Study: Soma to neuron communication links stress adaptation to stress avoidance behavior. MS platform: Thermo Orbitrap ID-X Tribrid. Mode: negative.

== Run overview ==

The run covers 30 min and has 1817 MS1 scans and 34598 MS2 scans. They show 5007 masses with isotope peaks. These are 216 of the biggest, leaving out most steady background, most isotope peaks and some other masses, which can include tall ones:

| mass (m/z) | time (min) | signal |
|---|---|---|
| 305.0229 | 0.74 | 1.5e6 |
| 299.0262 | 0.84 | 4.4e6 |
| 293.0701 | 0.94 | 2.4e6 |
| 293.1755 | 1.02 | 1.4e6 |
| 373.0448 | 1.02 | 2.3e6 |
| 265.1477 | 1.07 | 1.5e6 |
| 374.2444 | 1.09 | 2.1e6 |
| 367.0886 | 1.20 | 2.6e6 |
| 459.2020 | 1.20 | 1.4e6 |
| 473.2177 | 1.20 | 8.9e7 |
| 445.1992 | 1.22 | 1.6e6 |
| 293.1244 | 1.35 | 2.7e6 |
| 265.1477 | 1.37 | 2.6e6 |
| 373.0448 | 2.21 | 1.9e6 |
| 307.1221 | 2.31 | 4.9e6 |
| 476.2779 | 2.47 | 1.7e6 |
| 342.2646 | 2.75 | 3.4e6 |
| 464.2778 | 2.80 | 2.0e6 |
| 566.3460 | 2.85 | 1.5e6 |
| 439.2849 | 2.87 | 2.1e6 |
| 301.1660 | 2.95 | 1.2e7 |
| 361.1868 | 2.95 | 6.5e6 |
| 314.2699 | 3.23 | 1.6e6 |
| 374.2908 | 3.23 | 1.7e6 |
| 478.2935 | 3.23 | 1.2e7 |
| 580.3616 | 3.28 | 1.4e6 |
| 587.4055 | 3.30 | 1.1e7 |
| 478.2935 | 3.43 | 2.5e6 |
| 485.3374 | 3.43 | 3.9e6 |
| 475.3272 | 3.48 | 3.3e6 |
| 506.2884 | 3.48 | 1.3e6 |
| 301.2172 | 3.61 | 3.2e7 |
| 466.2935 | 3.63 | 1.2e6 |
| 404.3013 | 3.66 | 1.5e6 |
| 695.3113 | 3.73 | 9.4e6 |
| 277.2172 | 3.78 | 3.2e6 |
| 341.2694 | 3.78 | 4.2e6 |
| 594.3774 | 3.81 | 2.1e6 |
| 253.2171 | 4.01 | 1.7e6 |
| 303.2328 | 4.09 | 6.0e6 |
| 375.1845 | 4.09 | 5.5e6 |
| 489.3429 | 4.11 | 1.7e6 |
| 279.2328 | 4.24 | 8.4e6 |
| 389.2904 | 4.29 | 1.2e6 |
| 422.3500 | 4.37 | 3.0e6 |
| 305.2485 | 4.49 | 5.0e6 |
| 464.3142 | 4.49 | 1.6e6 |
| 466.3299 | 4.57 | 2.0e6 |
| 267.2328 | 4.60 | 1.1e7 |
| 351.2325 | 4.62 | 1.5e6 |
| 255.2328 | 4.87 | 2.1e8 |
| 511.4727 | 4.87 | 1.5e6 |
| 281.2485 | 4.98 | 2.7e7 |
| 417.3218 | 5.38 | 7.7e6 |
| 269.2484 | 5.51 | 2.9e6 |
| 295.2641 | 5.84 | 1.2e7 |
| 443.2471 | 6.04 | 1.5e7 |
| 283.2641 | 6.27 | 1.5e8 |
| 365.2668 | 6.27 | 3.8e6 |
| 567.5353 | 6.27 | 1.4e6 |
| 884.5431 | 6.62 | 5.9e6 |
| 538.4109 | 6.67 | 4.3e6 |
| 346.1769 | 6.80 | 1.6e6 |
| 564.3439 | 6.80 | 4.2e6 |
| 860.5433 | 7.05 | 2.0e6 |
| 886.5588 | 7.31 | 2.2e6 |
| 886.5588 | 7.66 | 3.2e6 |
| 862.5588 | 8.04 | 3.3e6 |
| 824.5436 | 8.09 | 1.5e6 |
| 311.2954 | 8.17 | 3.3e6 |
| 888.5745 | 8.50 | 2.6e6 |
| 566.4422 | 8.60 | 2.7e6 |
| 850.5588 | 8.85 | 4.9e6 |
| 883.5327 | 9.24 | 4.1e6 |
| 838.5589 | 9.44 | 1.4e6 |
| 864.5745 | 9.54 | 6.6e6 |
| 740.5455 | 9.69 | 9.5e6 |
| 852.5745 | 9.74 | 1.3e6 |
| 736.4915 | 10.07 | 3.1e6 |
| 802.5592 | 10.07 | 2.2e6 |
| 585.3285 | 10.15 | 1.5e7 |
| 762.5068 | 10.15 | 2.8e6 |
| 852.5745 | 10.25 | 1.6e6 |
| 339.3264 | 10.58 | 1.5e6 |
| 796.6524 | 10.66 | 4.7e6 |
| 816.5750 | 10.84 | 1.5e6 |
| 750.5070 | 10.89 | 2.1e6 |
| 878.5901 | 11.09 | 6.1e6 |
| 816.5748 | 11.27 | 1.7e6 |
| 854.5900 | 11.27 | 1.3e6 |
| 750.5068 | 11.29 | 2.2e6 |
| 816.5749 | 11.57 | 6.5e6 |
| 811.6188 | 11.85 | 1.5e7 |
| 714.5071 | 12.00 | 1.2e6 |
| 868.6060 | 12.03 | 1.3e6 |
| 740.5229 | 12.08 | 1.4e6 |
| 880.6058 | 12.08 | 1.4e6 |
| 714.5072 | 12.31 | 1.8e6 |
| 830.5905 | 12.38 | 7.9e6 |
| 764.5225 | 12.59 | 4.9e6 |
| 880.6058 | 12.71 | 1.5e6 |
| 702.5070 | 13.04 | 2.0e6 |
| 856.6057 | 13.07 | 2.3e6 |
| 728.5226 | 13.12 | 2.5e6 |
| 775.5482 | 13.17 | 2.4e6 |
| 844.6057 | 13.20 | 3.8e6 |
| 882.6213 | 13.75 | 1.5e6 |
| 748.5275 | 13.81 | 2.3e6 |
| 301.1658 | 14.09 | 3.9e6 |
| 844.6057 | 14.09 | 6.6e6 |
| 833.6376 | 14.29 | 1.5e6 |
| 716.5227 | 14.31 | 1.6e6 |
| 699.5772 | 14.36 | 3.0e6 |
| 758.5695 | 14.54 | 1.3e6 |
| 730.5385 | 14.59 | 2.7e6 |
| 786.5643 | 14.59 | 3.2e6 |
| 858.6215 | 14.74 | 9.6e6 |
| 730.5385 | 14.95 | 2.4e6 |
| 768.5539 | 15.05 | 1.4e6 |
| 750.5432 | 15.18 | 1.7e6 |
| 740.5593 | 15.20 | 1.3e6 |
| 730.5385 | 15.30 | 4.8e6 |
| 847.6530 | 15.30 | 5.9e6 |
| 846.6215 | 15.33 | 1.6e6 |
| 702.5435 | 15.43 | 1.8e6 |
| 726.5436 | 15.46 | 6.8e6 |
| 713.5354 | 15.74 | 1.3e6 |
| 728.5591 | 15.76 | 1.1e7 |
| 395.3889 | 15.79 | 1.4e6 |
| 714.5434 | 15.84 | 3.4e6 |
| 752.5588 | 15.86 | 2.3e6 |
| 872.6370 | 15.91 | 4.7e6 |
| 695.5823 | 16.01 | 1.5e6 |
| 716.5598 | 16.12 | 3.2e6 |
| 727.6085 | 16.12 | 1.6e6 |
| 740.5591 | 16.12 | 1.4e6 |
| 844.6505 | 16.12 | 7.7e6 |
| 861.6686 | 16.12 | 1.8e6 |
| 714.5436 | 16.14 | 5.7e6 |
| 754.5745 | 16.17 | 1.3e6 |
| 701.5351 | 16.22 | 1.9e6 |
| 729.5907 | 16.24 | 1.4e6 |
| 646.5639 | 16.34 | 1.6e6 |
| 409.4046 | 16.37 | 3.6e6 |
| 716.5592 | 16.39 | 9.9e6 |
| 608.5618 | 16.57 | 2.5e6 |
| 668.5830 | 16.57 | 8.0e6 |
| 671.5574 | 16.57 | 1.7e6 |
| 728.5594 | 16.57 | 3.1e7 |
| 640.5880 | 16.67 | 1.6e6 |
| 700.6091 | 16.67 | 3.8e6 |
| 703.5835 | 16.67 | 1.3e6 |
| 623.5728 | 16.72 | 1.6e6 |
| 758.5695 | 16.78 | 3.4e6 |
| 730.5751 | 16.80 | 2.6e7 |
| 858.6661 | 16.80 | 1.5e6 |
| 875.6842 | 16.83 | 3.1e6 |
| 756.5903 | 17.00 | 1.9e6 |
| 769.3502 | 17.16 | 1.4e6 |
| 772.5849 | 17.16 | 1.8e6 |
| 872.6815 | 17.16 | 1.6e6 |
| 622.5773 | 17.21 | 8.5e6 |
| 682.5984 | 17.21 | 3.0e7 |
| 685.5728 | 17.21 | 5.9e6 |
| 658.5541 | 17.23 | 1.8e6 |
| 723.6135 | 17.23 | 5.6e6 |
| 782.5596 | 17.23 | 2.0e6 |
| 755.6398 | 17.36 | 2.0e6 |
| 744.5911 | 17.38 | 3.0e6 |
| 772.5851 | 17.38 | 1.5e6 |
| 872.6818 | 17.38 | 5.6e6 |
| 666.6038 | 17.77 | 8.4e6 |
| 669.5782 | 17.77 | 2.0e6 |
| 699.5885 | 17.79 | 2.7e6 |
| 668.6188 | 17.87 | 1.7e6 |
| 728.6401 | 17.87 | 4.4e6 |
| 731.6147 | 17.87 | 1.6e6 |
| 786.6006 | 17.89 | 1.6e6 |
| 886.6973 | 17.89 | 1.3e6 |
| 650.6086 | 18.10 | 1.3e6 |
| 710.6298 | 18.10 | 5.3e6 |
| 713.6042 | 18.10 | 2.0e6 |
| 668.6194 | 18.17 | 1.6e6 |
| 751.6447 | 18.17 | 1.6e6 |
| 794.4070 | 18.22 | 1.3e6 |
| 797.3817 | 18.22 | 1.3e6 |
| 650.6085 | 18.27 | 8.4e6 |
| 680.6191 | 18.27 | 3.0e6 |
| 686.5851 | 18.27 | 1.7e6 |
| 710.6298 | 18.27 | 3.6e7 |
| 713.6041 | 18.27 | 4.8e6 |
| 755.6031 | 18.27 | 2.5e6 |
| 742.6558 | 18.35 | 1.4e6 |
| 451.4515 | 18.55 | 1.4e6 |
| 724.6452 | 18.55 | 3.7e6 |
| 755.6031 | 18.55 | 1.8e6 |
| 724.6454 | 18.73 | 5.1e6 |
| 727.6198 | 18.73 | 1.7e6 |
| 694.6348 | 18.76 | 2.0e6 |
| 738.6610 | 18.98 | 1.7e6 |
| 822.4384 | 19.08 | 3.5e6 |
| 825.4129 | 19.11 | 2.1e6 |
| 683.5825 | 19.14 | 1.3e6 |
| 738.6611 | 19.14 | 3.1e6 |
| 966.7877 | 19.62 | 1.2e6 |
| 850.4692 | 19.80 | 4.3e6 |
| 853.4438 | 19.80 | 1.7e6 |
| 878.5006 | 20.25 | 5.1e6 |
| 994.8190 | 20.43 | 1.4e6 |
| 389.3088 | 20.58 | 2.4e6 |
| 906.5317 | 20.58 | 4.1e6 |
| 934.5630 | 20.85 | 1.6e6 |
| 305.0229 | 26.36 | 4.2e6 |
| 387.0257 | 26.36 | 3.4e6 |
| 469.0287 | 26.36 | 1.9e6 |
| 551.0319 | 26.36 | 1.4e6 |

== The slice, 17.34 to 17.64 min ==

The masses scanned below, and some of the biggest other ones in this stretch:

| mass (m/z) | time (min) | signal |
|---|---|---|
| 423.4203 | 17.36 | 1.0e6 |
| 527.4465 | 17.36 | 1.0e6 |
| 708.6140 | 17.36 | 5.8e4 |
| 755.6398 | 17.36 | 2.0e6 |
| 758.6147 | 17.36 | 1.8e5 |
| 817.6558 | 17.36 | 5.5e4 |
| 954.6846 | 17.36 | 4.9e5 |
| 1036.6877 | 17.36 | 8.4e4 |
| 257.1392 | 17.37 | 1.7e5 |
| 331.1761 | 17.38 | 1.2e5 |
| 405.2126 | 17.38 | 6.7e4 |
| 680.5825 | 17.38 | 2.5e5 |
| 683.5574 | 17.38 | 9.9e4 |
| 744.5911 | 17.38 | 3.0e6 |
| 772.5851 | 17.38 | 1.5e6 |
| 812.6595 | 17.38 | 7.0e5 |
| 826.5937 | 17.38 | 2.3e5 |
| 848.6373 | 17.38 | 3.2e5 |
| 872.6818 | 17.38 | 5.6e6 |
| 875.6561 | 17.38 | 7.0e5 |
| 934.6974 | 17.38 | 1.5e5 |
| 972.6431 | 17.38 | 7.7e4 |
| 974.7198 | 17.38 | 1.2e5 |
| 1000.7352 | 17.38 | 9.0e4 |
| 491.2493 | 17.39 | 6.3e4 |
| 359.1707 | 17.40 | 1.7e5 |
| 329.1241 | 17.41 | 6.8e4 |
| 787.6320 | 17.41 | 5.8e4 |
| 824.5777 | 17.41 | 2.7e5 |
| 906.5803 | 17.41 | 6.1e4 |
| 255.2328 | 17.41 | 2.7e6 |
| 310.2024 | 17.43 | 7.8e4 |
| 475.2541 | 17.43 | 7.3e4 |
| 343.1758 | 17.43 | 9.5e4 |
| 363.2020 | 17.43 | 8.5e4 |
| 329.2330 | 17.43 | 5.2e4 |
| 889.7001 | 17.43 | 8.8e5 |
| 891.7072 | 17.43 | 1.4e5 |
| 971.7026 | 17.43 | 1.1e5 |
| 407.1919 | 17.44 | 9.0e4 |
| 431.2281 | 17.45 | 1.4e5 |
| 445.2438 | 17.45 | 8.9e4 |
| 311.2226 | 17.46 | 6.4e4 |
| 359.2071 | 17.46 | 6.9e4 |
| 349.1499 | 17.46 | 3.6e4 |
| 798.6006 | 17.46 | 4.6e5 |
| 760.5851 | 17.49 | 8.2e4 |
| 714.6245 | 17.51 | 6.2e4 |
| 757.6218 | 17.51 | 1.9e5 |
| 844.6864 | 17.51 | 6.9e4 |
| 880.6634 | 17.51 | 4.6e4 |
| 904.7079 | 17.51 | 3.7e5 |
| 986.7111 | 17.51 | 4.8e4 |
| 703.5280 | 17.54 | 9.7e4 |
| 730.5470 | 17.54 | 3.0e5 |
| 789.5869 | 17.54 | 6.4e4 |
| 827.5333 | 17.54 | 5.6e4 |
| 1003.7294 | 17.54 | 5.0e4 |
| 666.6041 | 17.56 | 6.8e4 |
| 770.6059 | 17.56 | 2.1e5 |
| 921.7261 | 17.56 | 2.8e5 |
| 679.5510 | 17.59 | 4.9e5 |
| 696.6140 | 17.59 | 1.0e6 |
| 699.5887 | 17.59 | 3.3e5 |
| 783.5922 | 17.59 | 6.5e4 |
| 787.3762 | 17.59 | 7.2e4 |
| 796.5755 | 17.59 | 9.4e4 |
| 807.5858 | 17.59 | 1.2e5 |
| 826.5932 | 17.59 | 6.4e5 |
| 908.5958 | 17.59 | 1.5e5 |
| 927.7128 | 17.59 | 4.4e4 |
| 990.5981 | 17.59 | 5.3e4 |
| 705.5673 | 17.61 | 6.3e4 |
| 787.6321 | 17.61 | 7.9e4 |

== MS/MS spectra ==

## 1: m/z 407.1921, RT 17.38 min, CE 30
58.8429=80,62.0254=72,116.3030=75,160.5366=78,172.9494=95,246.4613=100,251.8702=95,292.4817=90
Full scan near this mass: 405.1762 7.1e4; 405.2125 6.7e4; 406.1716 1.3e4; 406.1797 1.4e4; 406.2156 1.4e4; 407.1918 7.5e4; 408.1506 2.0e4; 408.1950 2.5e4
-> Best ion formula, uncertain: C18H31O10-. A better scan would help confirm this. Much of the strong signal is not assigned to this ion.

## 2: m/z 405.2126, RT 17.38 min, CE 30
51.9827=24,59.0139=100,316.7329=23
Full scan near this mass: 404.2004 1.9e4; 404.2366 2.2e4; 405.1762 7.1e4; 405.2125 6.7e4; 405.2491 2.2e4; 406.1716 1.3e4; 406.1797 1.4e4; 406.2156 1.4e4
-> Best ion formula, uncertain: C19H33O9-. Confidence 0.66. The spectrum may be mixed.
Peaks: 59.0139: C2H3O2-

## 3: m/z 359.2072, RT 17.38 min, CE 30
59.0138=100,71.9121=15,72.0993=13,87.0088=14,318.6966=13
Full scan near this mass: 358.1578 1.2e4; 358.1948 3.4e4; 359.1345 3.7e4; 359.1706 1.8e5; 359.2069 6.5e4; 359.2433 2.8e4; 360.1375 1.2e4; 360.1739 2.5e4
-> Best ion formula, uncertain: C18H31O7-. Confidence 0.87. The spectrum may be mixed.
Peaks: 59.0138: C2H3O2-; 87.0088: C3H3O3-

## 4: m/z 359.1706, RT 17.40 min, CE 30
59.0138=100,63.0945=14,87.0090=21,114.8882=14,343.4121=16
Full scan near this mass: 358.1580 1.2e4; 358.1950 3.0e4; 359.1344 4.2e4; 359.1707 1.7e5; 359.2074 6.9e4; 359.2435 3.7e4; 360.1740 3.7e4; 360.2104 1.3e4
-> Best ion formula, uncertain: C17H27O8-. Confidence 0.90.
Peaks: 59.0138: C2H3O2-; 87.0090: C3H3O3-

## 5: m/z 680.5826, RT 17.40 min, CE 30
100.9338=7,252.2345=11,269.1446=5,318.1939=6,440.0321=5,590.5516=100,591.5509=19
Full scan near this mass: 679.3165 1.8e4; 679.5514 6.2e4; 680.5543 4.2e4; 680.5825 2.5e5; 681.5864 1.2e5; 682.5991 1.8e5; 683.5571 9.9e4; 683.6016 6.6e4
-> Formula candidates: C41H78NO6-, score 0.45. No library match.

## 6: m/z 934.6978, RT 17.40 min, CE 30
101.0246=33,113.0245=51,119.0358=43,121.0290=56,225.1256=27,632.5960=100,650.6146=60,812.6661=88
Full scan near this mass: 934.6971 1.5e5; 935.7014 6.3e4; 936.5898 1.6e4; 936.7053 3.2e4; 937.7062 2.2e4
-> Best ion formula, uncertain: C54H96NO11-.

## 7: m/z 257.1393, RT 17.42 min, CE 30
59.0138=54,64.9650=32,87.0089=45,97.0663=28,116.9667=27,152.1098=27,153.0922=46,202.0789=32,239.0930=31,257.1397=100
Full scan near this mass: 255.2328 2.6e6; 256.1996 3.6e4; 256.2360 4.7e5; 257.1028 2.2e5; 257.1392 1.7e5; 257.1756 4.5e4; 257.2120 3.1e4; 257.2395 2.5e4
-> Ion formula C13H21O5-; adduct and structure open. A better scan would help confirm this. Confidence 0.97. The spectrum may be mixed.
Peaks: 59.0138: C2H3O2- loss of C11H18O3; 87.0089: C3H3O3- loss of C10H18O2; 97.0663: C6H9O- loss of C7H12O4; 153.0922: C9H13O2- loss of C4H8O3; 257.1397: C13H21O5- (precursor)

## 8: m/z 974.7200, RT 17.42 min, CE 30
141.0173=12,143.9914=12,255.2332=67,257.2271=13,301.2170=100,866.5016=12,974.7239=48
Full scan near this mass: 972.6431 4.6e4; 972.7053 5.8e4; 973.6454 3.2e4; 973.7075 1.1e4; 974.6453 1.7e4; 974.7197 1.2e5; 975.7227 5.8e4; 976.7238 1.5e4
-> Best ion formula, uncertain: C57H101NO9P-. A better scan would help confirm this. Confidence 0.70.
Peaks: 255.2332: C16H31O2-; 257.2271: C19H29-; 301.2170: C20H29O2-; 974.7239: C57H101NO9P- (precursor)
Chance of each structure for C57H102NO9P [M-H]-: CCC=CCC=CCC=CCC=CCC=CCCCC(=O)OCC(COP(=O)(O)OCCNC(=O)CCCCCCC)OC(=O)CCCCCCCCCCCCCCCCCCCCCCC (10%); CCC=CCC=CCC=CCC=CCC=CCCCC(=O)OCC(COP(=O)(O)OCCNC(=O)CCCCC)OC(=O)CCCCCCCCCCCCCCCCCCCCCCCCC (4%); CCC=CCC=CCC=CCC=CCC=CCCCC(=O)OCC(COP(=O)(O)OCCNC(=O)CCCCCCCCC)OC(=O)CCCCCCCCCCCCCCCCCCCCC (4%); not listed (82%)

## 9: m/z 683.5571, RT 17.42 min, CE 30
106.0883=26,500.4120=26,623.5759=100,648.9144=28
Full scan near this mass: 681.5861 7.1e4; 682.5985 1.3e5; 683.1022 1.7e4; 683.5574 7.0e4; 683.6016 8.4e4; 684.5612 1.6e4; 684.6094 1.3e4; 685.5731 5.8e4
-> Likely inorganic or metal-containing ion. A better scan would help confirm this. Confidence 0.78. The spectrum may be mixed.

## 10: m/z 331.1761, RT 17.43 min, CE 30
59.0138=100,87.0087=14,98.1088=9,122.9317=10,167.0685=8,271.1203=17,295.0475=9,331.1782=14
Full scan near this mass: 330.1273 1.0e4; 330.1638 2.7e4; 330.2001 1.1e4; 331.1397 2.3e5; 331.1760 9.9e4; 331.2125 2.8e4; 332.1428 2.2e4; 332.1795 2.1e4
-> Best ion formula, uncertain: C16H27O7-. A better scan would help confirm this. Confidence 0.85. The spectrum may be mixed.
Peaks: 59.0138: C2H3O2-; 87.0087: C3H3O3-; 331.1782: C16H27O7- (precursor)

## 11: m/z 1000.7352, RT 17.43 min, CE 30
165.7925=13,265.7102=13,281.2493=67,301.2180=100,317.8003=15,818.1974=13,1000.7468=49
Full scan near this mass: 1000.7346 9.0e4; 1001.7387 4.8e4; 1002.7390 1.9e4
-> Best ion formula, uncertain: C59H103NO9P-. Confidence 0.59.
Peaks: 281.2493: C18H33O2-; 301.2180: C20H29O2-; 1000.7468: C59H103NO9P- (precursor)
Chance of each structure for C59H104NO9P [M-H]-: CCC=CCC=CCC=CCC=CCC=CCCCC(=O)OC(COC(=O)CCCCC=CCCCCCCCCCCC)COP(=O)(O)OCCNC(=O)CCCCCCCCCCCCCCC (16%); CCC=CCC=CCC=CCC=CCC=CCCCC(=O)OC(COC(=O)CCCCCCCC=CCCCCCCCC)COP(=O)(O)OCCNC(=O)CCCCCCCCCCCCCCC (9%); CCC=CCC=CCC=CCC=CCC=CCCCC(=O)OC(COC(=O)CCCCCCCCCC=CCCCCCC)COP(=O)(O)OCCNC(=O)CCCCCCCCCCCCCCC (9%); not listed (66%)

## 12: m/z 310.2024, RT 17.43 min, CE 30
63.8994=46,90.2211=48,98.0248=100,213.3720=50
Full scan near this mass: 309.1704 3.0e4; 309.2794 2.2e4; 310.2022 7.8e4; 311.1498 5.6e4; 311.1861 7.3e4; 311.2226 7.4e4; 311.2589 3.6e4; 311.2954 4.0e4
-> Best ion formula, uncertain: C17H28NO4-. A better scan would help confirm this. Much of the strong signal is not assigned to this ion.

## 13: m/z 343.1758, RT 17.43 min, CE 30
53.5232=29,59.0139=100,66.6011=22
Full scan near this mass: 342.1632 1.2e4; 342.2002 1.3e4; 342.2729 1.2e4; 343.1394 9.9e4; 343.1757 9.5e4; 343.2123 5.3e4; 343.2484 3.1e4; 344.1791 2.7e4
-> Ion formula C17H27O7-; adduct and structure open. A better scan would help confirm this. Confidence 0.96. The spectrum may be mixed.
Peaks: 59.0139: C2H3O2-

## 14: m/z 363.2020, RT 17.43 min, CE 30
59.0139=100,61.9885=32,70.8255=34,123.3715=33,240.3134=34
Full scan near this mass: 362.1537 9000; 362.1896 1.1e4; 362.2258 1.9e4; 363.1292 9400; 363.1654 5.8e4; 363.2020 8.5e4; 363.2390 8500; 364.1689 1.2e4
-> Ion formula C17H31O8-; adduct and structure open. A better scan would help confirm this. Much of the strong signal is not assigned to this ion.

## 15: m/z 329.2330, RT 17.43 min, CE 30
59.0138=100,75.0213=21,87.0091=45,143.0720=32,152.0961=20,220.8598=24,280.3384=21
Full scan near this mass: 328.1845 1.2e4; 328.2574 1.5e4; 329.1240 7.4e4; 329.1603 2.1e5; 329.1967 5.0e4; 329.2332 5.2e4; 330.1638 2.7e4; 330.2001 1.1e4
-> Best ion formula, uncertain: C18H33O5-. Confidence 0.57. The spectrum may be mixed.
Peaks: 59.0138: C2H3O2-; 87.0091: C3H3O3-; 143.0720: C7H11O3- loss of C11H22O2

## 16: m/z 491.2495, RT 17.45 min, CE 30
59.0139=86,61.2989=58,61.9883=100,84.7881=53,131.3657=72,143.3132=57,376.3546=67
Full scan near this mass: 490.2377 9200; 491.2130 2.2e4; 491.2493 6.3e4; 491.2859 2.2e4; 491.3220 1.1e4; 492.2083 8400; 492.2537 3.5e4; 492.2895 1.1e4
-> Best ion formula, uncertain: C23H39O11-. This ion alone may not settle the call. Much of the strong signal is not assigned to this ion.

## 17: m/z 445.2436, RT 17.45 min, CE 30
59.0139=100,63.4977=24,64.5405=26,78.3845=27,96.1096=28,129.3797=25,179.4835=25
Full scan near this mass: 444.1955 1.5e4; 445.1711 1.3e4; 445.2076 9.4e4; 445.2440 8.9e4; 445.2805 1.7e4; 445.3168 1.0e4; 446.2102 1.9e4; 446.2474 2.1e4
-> Best ion formula, uncertain: C22H37O9-. A better scan would help confirm this. Much of the strong signal is not assigned to this ion. The spectrum may be mixed.

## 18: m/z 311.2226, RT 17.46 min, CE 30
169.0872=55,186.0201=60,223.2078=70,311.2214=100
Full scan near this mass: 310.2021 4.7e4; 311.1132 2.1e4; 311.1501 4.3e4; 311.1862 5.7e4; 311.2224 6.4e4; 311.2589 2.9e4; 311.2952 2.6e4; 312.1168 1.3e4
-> Ion formula C18H31O4-; adduct and structure open. The spectrum may be mixed.

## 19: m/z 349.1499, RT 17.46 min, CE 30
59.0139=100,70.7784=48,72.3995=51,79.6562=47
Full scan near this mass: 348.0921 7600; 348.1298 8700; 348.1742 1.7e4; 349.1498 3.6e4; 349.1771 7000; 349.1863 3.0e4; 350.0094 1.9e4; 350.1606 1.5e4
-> Ion formula C15H25O9-; adduct and structure open. This ion alone may not settle the call. Much of the strong signal is not assigned to this ion. The spectrum may be mixed.

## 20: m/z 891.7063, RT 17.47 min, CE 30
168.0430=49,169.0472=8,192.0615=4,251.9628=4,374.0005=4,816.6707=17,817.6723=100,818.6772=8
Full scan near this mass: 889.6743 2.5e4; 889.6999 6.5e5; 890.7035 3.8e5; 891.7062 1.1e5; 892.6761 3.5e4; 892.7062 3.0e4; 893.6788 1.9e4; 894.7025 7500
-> Best ion formula, uncertain: C49H98N2O9P-. The selected precursor is its M+2 isotope peak.

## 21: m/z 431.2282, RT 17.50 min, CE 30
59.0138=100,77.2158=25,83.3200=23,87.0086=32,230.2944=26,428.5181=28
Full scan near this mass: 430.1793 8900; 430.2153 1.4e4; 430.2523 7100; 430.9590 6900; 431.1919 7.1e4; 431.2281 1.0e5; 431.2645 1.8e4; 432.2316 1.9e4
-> Ion formula C21H35O9-; adduct and structure open. A better scan would help confirm this. Confidence 0.98.
Peaks: 59.0138: C2H3O2-; 87.0086: C3H3O3-

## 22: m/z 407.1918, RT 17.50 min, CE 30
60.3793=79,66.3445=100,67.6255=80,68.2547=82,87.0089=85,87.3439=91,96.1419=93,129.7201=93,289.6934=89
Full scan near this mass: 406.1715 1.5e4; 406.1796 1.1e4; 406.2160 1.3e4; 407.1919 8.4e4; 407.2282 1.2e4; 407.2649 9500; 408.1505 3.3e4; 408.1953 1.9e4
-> Best ion formula, uncertain: C18H31O10-. A better scan would help confirm this. Much of the strong signal is not assigned to this ion.

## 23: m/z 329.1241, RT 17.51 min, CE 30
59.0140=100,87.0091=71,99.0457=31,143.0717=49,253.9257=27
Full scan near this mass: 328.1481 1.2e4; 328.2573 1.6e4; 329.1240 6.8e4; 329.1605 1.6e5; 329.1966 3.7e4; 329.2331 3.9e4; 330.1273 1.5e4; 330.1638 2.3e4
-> Best ion formula, uncertain: C15H21O8-. Confidence 0.54. The spectrum may be mixed.
Peaks: 59.0140: C2H3O2-; 87.0091: C3H3O3-; 99.0457: C5H7O2-; 143.0717: C7H11O3- loss of C8H10O5

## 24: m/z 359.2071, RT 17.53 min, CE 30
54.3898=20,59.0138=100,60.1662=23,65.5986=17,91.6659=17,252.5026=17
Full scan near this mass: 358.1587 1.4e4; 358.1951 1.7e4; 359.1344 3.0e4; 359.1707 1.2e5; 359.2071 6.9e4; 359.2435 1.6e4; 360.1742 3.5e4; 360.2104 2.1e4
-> Ion formula C18H31O7-; adduct and structure open. A better scan would help confirm this. Confidence 0.96. The spectrum may be mixed.
Peaks: 59.0138: C2H3O2-

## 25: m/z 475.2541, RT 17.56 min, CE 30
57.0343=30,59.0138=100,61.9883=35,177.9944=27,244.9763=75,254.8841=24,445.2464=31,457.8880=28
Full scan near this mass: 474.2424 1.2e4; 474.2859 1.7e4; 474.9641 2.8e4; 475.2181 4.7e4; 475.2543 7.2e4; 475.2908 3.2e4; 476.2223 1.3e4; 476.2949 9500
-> Best ion formula, uncertain: C23H39O10-. The spectrum may be mixed.

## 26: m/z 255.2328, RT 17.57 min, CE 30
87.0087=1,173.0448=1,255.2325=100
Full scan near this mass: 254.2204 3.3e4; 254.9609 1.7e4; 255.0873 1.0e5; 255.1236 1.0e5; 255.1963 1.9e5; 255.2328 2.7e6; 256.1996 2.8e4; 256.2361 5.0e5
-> Ion formula C16H31O2-; adduct and structure open. May be an in-source fragment.

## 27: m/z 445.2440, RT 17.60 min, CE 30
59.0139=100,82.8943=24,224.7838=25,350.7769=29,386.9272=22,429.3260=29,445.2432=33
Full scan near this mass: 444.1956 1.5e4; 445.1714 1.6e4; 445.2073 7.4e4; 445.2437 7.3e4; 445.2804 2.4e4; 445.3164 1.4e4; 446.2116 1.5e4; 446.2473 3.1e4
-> Best ion formula, uncertain: C22H37O9-. A better scan would help confirm this. The spectrum may be mixed.

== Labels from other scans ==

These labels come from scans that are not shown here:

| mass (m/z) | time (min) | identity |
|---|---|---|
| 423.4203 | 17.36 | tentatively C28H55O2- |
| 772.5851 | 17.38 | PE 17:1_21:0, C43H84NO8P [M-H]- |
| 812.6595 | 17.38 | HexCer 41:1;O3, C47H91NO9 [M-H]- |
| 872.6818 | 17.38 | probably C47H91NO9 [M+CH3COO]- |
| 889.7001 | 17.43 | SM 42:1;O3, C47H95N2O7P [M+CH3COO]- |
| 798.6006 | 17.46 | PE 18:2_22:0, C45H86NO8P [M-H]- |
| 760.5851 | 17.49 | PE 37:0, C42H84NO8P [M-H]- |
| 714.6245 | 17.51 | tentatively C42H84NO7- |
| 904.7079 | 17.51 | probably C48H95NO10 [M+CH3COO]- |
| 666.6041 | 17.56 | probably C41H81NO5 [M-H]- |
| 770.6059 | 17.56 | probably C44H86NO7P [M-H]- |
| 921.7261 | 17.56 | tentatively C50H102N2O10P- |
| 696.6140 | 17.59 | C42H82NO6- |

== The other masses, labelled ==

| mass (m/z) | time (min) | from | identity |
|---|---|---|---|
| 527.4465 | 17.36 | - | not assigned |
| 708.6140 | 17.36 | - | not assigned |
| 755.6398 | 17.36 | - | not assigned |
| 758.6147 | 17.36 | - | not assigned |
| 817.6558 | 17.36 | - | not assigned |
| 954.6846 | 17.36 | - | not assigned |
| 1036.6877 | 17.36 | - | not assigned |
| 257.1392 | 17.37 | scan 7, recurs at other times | probably C13H21O5- (the spectrum may be mixed) (perhaps background, or a peak's tail) |
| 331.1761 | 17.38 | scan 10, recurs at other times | tentatively C16H27O7- (the spectrum may be mixed) (perhaps background, or a peak's tail) |
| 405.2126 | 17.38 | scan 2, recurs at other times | tentatively C19H33O9- (the spectrum may be mixed) (perhaps background, or a peak's tail) |
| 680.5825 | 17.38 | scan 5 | not assigned |
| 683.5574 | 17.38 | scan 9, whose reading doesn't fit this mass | not assigned |
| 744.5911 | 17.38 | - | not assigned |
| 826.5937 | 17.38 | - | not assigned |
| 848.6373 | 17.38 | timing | probably [M+Cl]- of the molecule that gives 812.6595 (HexCer 41:1;O3) |
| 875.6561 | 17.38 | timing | probably [M+NO3]- of the molecule that gives 812.6595 (HexCer 41:1;O3) |
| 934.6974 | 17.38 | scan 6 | tentatively C54H96NO11- |
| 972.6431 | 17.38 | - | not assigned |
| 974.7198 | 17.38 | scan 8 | tentatively C57H101NO9P- |
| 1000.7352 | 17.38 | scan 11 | tentatively C59H103NO9P- |
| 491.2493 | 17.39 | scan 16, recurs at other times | tentatively C23H39O11- (the spectrum may be mixed) (perhaps background, or a peak's tail) |
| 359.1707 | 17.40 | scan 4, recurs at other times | tentatively C17H27O8- (perhaps background, or a peak's tail) |
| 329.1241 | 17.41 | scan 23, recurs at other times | tentatively C15H21O8- (the spectrum may be mixed) (perhaps background, or a peak's tail) |
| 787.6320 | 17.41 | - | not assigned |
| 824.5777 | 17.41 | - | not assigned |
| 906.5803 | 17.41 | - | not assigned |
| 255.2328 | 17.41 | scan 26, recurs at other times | probably C16H31O2- (perhaps background, or a peak's tail) |
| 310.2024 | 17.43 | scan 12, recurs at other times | tentatively C17H28NO4- (the spectrum may be mixed) (perhaps background, or a peak's tail) |
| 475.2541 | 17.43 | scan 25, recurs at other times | tentatively C23H39O10- (the spectrum may be mixed) (perhaps background, or a peak's tail) |
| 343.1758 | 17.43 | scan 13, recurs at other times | probably C17H27O7- (the spectrum may be mixed) (perhaps background, or a peak's tail) |
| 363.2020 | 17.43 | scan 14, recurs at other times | probably C17H31O8- (the spectrum may be mixed) (perhaps background, or a peak's tail) |
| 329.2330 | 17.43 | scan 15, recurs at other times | tentatively C18H33O5- (the spectrum may be mixed) (perhaps background, or a peak's tail) |
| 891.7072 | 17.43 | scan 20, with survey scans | probably an isotope peak of 889.7001 |
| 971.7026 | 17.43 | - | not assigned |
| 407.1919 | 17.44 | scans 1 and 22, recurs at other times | tentatively C18H31O10- (the spectrum may be mixed) (perhaps background, or a peak's tail) |
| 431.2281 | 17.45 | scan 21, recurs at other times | probably C21H35O9- (perhaps background, or a peak's tail) |
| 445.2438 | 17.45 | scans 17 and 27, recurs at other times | tentatively C22H37O9- (the spectrum may be mixed) (perhaps background, or a peak's tail) |
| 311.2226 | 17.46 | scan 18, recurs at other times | probably C18H31O4- (the spectrum may be mixed) (perhaps background, or a peak's tail) |
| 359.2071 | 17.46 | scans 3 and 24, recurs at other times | tentatively C18H31O7- (the spectrum may be mixed) (perhaps background, or a peak's tail) |
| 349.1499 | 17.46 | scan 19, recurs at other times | probably C15H25O9- (the spectrum may be mixed) (perhaps background, or a peak's tail) |
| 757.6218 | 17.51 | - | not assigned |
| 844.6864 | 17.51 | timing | probably [M-H]- of the molecule that gives 904.7079 (C48H95NO10) |
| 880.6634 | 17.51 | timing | probably [M+Cl]- of the molecule that gives 904.7079 (C48H95NO10) |
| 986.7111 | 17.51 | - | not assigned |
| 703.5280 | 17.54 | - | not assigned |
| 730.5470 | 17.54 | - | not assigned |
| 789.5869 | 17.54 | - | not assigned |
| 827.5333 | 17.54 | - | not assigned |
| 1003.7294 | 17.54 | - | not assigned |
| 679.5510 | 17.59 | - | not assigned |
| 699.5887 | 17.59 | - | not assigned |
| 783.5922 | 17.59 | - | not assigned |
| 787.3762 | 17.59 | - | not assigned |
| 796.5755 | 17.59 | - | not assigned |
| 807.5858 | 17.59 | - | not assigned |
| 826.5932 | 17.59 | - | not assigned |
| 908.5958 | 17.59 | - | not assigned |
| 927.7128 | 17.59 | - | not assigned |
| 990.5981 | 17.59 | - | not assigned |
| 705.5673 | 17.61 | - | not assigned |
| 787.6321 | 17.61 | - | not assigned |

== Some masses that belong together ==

- At 17.38 min, 3 masses probably come from one molecule, HexCer 41:1;O3 (C47H91NO9): 812.6595 [M-H]-, 848.6373 [M+Cl]- and 875.6561 [M+NO3]-.
- At 17.51 min, 3 masses probably come from one molecule, C48H95NO10: 904.7079 [M+CH3COO]-, 844.6864 [M-H]- and 880.6634 [M+Cl]-.